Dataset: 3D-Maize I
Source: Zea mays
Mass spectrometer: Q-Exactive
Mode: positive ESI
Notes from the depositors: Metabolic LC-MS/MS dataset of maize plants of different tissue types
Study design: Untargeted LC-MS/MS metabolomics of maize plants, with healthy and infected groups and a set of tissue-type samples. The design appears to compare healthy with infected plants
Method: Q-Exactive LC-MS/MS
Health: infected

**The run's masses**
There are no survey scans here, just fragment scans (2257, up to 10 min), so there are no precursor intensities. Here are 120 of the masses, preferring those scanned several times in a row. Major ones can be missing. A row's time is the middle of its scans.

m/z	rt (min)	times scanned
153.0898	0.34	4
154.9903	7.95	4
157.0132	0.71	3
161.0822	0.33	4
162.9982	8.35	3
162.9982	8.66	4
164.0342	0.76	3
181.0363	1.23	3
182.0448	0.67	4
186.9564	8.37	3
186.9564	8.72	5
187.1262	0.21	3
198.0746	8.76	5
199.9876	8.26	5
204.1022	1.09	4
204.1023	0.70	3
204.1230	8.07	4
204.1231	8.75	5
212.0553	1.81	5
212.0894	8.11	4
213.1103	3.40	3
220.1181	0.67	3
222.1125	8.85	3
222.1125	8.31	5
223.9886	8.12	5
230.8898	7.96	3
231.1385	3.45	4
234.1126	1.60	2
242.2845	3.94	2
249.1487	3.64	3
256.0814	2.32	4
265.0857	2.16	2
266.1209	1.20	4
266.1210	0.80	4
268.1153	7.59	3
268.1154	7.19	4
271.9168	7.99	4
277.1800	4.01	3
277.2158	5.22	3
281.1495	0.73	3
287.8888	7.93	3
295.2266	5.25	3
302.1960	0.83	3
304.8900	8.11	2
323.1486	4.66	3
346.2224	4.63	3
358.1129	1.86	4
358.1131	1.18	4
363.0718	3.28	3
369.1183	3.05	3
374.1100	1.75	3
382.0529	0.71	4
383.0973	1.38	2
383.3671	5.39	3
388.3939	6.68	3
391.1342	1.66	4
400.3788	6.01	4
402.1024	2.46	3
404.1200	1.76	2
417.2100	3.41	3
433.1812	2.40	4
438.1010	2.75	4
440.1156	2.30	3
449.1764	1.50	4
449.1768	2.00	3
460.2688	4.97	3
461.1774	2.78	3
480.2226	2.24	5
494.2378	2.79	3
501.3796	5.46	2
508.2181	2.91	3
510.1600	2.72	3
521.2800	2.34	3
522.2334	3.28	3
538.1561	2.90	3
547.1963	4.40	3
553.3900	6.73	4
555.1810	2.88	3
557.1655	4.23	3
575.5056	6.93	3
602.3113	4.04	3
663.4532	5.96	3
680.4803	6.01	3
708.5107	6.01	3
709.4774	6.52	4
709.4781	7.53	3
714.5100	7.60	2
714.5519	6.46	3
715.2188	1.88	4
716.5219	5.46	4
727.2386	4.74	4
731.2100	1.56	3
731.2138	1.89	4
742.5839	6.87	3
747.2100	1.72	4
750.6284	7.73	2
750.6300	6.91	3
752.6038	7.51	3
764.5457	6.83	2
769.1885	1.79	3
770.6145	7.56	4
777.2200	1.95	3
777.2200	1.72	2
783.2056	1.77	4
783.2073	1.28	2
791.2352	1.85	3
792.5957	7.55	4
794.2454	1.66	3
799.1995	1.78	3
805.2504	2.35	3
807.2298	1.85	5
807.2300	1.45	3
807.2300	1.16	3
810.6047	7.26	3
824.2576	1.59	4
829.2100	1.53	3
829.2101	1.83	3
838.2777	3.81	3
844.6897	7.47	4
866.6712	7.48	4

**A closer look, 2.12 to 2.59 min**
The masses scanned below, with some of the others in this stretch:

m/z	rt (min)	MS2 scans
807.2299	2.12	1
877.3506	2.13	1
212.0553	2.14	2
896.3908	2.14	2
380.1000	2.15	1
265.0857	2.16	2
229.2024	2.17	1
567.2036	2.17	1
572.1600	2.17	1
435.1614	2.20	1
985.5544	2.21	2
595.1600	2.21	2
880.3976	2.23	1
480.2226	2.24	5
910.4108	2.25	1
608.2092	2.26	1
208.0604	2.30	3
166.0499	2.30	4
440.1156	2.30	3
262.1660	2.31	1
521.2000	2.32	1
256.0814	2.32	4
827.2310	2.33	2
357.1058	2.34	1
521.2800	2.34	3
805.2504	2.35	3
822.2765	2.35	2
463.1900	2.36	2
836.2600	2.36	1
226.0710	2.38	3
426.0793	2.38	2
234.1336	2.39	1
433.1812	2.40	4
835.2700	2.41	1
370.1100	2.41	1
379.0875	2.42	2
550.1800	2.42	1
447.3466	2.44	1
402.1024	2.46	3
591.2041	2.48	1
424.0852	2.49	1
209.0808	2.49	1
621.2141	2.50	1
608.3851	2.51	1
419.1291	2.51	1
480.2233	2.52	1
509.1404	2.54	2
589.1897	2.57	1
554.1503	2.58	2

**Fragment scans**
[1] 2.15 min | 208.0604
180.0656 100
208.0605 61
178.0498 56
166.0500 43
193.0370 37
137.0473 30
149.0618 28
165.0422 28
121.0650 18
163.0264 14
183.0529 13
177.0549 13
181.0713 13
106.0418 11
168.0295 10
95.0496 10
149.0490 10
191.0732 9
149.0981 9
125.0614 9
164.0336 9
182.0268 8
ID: Ion formula C10H10NO4+; adduct and structure open. May be an in-source fragment. (p = 0.99).
Fragment ions:
  95.0496: C6H7O+
  106.0418: C7H6O+•
  121.0650: C8H9O+
  137.0473: C7H7NO2+•
  163.0264: C8H5NO3+•
  164.0336: C8H6NO3+
  165.0422: C8H7NO3+•
  166.0500: C8H8NO3+
  168.0295: C7H6NO4+
  178.0498: C9H8NO3+
  180.0656: C9H10NO3+
  183.0529: C8H9NO4+•
  193.0370: C9H7NO4+•
  208.0605: precursor

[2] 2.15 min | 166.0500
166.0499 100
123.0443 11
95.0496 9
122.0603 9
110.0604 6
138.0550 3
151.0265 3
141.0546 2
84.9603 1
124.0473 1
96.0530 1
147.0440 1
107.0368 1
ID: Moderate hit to Coixol, COc1ccc2[nH]c(=O)oc2c1; C8H7NO3 as [M+H]+. The formula is firmer than the structure.
Fragment ions:
  95.0496: C6H7O+
  110.0604: C6H8NO+
  122.0603: C7H8NO+
  123.0443: C7H7O2+
  138.0550: C7H8NO2+
  151.0265: C7H5NO3+•
  166.0499: precursor

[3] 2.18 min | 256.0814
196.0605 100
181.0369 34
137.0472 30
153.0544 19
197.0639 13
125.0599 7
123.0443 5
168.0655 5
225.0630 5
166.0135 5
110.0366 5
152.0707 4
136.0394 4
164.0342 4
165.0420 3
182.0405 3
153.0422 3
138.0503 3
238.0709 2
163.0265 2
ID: Likely formula C11H13NO6 ([M+H]+, ion C11H14NO6+). (p = 0.98).
Fragment ions:
  123.0443: C7H7O2+
  125.0599: C7H9O2+
  136.0394: C7H6NO2+
  137.0472: C7H7NO2+•
  152.0707: C8H10NO2+
  153.0544: C8H9O3+
  166.0135: C7H4NO4+
  168.0655: C8H10NO3+
  181.0369: C8H7NO4+•
  196.0605: C9H10NO4+

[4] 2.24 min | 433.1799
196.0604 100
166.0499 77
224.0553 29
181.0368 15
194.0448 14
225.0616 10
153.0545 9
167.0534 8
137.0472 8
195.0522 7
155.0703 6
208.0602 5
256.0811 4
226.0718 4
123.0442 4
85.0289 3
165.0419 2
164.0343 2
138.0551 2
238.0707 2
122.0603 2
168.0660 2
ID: Likely formula C18H25NO10 ([M+NH4]+, ion C18H29N2O10+). (p = 0.81).
Fragment ions:
  123.0442: C7H7O2+
  153.0545: C8H9O3+
  155.0703: C8H11O3+
  166.0499: C8H8NO3+
  181.0368: C8H7NO4+•
  194.0448: C9H8NO4+
  196.0604: C9H10NO4+
  208.0602: C10H10NO4+
  224.0553: C10H10NO5+
  225.0616: C7H13O8+
  226.0718: C10H12NO5+
  256.0811: C11H14NO6+

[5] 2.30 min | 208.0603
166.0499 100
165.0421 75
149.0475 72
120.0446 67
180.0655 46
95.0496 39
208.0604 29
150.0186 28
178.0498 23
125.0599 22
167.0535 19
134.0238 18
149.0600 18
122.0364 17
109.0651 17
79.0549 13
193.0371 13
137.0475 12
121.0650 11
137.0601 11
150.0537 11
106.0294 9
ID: Best ion formula, uncertain: C10H10NO4+. A better scan would help confirm this. (p = 0.79).
Fragment ions:
  79.0549: C6H7+
  95.0496: C6H7O+
  106.0294: C6H4NO+
  109.0651: C7H9O+
  120.0446: C7H6NO+
  121.0650: C8H9O+
  122.0364: C7H6O2+•
  125.0599: C7H9O2+
  134.0238: C7H4NO2+
  137.0475: C7H7NO2+•
  137.0601: C8H9O2+
  149.0475: C8H7NO2+•
  149.0600: C9H9O2+
  150.0186: C7H4NO3+
  165.0421: C8H7NO3+•
  166.0499: C8H8NO3+
  178.0498: C9H8NO3+
  180.0655: C9H10NO3+
  193.0371: C9H7NO4+•
  208.0604: precursor

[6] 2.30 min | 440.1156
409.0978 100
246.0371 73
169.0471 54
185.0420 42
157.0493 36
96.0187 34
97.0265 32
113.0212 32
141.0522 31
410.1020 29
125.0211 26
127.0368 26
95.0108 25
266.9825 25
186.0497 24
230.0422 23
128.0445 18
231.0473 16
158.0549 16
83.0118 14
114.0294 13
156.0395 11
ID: Likely formula C17H23NO11 ([M+Na]+, ion C17H23NNaO11+). (p = 0.78).
Structure candidates for C17H23NO11 [M+Na]+, most likely first:
  HDM2BOA-glucoside, COc1ccc2c(c1OC)OC(OC1OC(CO)C(O)C(O)C1O)C(=O)N2OC (44%)
  none of these (56%)
Fragment ions:
  95.0108: C3H4NaO2+
  97.0265: C3H6NaO2+
  113.0212: C3H6NaO3+
  125.0211: C4H6NaO3+
  127.0368: C4H8NaO3+
  141.0522: C5H10NaO3+
  157.0493: C7H9O4+
  169.0471: C6H10NaO4+
  185.0420: C6H10NaO5+
  230.0422: C10H9NNaO4+
  231.0473: C7H12NaO7+
  246.0371: C10H9NNaO5+
  409.0978: C16H20NNaO10+•

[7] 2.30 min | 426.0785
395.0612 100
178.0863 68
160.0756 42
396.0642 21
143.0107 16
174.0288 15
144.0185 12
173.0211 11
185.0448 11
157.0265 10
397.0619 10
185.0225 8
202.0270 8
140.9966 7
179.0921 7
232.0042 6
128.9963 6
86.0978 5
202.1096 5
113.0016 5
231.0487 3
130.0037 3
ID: No formula scored well. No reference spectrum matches.

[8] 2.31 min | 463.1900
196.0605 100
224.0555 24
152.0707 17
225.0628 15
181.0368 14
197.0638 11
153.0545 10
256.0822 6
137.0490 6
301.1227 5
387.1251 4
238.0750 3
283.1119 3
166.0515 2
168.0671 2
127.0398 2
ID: Likely formula C19H27NO11 ([M+NH4]+, ion C19H31N2O11+). (p = 0.74).
Fragment ions:
  152.0707: C8H10NO2+
  153.0545: C8H9O3+
  181.0368: C8H7NO4+•
  196.0605: C9H10NO4+
  224.0555: C10H10NO5+
  225.0628: C10H11NO5+•
  256.0822: C11H14NO6+

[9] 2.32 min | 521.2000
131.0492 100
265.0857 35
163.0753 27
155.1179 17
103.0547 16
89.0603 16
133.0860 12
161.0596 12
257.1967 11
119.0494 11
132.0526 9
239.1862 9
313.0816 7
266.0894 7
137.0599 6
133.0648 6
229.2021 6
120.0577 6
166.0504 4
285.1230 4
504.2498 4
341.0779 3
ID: Formula only (level 4): ion C26H33O11+; adduct uncertain.
Fragment ions:
  89.0603: C4H9O2+
  103.0547: C8H7+
  119.0494: C8H7O+
  131.0492: C9H7O+
  133.0648: C9H9O+
  133.0860: C6H13O3+
  137.0599: C8H9O2+
  161.0596: C10H9O2+
  163.0753: C10H11O2+
  265.0857: C17H13O3+

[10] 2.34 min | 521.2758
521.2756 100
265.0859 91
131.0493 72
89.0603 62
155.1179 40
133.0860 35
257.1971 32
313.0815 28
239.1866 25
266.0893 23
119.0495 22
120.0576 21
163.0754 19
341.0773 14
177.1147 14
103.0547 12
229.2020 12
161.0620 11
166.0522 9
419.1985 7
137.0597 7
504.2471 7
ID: Best ion formula, uncertain: C29H37N4O5+. The call may need more than this one scan. (p = 0.63).
Fragment ions:
  103.0547: C8H7+
  119.0495: C8H7O+
  120.0576: C8H8O+•
  131.0493: C9H7O+
  137.0597: C8H9O2+
  155.1179: C8H15N2O+
  163.0754: C10H11O2+
  229.2020: C11H25N4O+
  239.1866: C12H23N4O+
  257.1971: C12H25N4O2+
  265.0859: C17H13O3+
  313.0815: C16H13N2O5+
  419.1985: C25H27N2O4+
  521.2756: precursor

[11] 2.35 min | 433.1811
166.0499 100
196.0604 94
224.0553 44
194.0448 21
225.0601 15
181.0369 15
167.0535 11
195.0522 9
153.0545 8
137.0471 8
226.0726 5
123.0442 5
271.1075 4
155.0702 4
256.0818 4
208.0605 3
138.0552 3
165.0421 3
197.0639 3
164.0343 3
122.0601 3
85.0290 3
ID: Likely formula C18H25NO10 ([M+NH4]+, ion C18H29N2O10+). (p = 0.81).
Fragment ions:
  123.0442: C7H7O2+
  153.0545: C8H9O3+
  166.0499: C8H8NO3+
  181.0369: C8H7NO4+•
  194.0448: C9H8NO4+
  196.0604: C9H10NO4+
  224.0553: C10H10NO5+
  271.1075: C15H15N2O3+

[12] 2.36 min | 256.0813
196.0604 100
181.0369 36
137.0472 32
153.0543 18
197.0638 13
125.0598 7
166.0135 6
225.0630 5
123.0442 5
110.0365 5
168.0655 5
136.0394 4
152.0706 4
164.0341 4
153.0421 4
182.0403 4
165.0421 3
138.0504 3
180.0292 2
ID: Likely formula C11H13NO6 ([M+H]+, ion C11H14NO6+). (p = 0.98).
Fragment ions:
  123.0442: C7H7O2+
  125.0598: C7H9O2+
  136.0394: C7H6NO2+
  137.0472: C7H7NO2+•
  152.0706: C8H10NO2+
  153.0543: C8H9O3+
  166.0135: C7H4NO4+
  168.0655: C8H10NO3+
  181.0369: C8H7NO4+•
  196.0604: C9H10NO4+

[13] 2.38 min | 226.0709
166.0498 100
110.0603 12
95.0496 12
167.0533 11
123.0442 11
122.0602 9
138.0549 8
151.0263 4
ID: Ion formula C10H12NO5+; adduct and structure open. (p = 1.00).
Fragment ions:
  95.0496: C6H7O+
  110.0603: C6H8NO+
  122.0602: C7H8NO+
  123.0442: C7H7O2+
  138.0549: C7H8NO2+
  166.0498: C8H8NO3+

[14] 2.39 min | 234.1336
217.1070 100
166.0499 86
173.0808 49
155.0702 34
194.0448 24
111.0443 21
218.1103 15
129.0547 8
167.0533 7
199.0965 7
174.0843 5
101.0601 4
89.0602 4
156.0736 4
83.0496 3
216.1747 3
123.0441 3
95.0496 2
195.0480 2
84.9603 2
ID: Tentatively Lactone G (AA-DEG), O=C1CCCCC(=O)OCCOCCO1 or a related isomer (C10H16O5, [M+NH4]+). (p = 0.54).
Structure candidates for C10H16O5 [M+NH4]+, most likely first:
  Lactone G (AA-DEG), O=C1CCCCC(=O)OCCOCCO1 (30%)
  9,10-dimethyl-1,4,7-trioxacycloundecane-8,11-dione, CC1C(=O)OCCOCCOC(=O)C1C (4%)
  none of these (66%)
Fragment ions:
  89.0602: C4H9O2+
  101.0601: C5H9O2+
  111.0443: C6H7O2+
  129.0547: C6H9O3+
  155.0702: C8H11O3+
  173.0808: C8H13O4+
  199.0965: C10H15O4+
  217.1070: C10H17O5+

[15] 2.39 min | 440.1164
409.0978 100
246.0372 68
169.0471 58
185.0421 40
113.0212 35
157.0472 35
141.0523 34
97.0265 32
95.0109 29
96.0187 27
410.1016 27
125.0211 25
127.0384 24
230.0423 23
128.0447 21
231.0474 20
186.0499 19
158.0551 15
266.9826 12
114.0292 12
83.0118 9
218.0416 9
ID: Likely formula C17H23NO11 ([M+Na]+, ion C17H23NNaO11+). (p = 0.78).
Structure candidates for C17H23NO11 [M+Na]+, most likely first:
  HDM2BOA-glucoside, COc1ccc2c(c1OC)OC(OC1OC(CO)C(O)C(O)C1O)C(=O)N2OC (44%)
  none of these (56%)
Fragment ions:
  95.0109: C3H4NaO2+
  97.0265: C3H6NaO2+
  113.0212: C3H6NaO3+
  125.0211: C4H6NaO3+
  127.0384: C6H7O3+
  141.0523: C5H10NaO3+
  157.0472: C5H10NaO4+
  169.0471: C6H10NaO4+
  185.0421: C6H10NaO5+
  230.0423: C10H9NNaO4+
  231.0474: C7H12NaO7+
  246.0372: C10H9NNaO5+
  409.0978: C16H20NNaO10+•

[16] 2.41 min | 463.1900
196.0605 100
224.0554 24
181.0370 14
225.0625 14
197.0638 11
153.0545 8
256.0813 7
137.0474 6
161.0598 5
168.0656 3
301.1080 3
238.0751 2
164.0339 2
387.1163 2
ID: Likely formula C19H27NO11 ([M+NH4]+, ion C19H31N2O11+). (p = 0.74).
Fragment ions:
  153.0545: C8H9O3+
  161.0598: C10H9O2+
  181.0370: C8H7NO4+•
  196.0605: C9H10NO4+
  224.0554: C10H10NO5+
  256.0813: C11H14NO6+

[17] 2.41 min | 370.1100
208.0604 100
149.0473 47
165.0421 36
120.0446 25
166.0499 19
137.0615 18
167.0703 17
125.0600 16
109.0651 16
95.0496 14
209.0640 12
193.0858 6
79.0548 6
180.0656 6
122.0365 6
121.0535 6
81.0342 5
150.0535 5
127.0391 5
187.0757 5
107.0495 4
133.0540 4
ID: Small ions: 125.0600 C7H9O2+, 109.0651 C7H9O+, 95.0496 C6H7O+, 81.0342 C5H5O+, 79.0548 C6H7+. Ranked ion formulas (unconfirmed): C20H17FNO5+ 0.15. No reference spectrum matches.

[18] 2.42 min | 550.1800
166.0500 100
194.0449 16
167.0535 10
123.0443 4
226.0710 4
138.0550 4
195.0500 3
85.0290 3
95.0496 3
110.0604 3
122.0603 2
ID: Ranked ion formulas (unconfirmed): C19H36NO15S+ 0.18. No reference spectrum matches.

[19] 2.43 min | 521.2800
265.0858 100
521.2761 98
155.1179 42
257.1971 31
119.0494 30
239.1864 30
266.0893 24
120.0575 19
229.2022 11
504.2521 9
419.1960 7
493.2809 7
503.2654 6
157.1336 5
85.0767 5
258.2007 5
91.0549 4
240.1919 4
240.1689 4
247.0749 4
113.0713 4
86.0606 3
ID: Small ions: 157.1336 C8H17N2O+, 85.0767 C4H9N2+. Ranked ion formulas (unconfirmed): C26H41N4O5S+ 0.24. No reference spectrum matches.

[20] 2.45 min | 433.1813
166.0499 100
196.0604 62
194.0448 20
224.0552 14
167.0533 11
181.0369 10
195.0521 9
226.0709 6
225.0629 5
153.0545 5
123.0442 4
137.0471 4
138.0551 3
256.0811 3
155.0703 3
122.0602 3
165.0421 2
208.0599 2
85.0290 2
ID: Likely formula C18H25NO10 ([M+NH4]+, ion C18H29N2O10+). (p = 0.81).
Fragment ions:
  123.0442: C7H7O2+
  153.0545: C8H9O3+
  166.0499: C8H8NO3+
  194.0448: C9H8NO4+
  196.0604: C9H10NO4+
  224.0552: C10H10NO5+
  226.0709: C10H12NO5+

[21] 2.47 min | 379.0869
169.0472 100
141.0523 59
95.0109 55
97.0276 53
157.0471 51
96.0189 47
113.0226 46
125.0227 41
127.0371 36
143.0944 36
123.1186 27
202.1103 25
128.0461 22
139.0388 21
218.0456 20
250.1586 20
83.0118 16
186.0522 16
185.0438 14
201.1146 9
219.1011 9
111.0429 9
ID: Small ions: 96.0189 C3H2N3O+. No formula scored well. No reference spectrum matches.

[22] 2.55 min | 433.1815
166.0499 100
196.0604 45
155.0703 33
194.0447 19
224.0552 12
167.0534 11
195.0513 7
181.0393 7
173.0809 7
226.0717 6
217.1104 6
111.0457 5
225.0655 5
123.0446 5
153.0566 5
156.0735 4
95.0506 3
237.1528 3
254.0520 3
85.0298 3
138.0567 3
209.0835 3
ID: Likely formula C18H25NO10 ([M+NH4]+, ion C18H29N2O10+). (p = 0.78).
Fragment ions:
  123.0446: C7H7O2+
  155.0703: C8H11O3+
  166.0499: C8H8NO3+
  173.0809: C8H13O4+
  194.0447: C9H8NO4+
  196.0604: C9H10NO4+
  224.0552: C10H10NO5+
  225.0655: C13H9N2O2+
  226.0717: C10H12NO5+

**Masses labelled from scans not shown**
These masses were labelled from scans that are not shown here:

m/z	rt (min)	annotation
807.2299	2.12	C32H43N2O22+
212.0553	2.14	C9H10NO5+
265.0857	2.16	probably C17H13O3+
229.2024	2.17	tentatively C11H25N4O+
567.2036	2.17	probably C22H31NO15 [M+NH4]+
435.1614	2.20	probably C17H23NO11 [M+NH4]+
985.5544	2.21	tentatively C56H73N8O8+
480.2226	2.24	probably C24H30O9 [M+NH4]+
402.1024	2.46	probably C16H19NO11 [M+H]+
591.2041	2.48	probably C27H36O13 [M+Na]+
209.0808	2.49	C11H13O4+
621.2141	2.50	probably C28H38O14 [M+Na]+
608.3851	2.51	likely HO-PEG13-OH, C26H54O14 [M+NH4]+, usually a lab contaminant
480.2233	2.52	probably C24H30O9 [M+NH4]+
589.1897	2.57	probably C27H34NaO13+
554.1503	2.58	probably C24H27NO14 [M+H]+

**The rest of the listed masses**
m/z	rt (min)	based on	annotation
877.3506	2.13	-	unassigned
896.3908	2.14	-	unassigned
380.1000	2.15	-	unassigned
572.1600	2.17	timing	probably [M+Na]+ of the molecule that gives 567.2036 (C22H31NO15)
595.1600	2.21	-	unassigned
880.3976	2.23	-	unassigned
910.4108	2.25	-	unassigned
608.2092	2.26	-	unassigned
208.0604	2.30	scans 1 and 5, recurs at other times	C10H10NO4+ (perhaps background, or a peak's tail)
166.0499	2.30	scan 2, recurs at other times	tentatively Coixol or an isomer, C8H7NO3 [M+H]+ (perhaps background, or a peak's tail)
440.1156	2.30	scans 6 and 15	probably C17H23NO11 [M+Na]+
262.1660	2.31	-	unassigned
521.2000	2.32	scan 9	C26H33O11+
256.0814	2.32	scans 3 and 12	probably C11H13NO6 [M+H]+
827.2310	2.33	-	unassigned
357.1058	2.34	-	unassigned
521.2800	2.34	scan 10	tentatively C29H37N4O5+
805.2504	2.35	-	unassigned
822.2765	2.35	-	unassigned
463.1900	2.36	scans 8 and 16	probably C19H27NO11 [M+NH4]+
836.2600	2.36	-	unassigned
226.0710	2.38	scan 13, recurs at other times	C10H12NO5+ (perhaps background, or a peak's tail)
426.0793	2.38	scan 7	unassigned
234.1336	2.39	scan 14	tentatively Lactone G (AA-DEG) or an isomer, C10H16O5 [M+NH4]+, usually a lab contaminant
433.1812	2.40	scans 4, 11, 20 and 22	probably C18H25NO10 [M+NH4]+
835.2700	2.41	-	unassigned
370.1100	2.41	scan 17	unassigned
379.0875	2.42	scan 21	unassigned
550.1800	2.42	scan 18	unassigned
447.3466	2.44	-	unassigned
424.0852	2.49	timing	probably [M+Na]+ of the molecule that gives 402.1024 (C16H19NO11)
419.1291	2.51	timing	probably [M+NH4]+ of the molecule that gives 402.1024 (C16H19NO11)
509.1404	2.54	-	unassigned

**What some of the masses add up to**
- At 2.17 min, 2 masses probably come from one molecule, C22H31NO15: 567.2036 [M+NH4]+ and 572.1600 [M+Na]+.
- At 2.46 min, 3 masses probably come from one molecule, C16H19NO11: 402.1024 [M+H]+, 424.0852 [M+Na]+ and 419.1291 [M+NH4]+.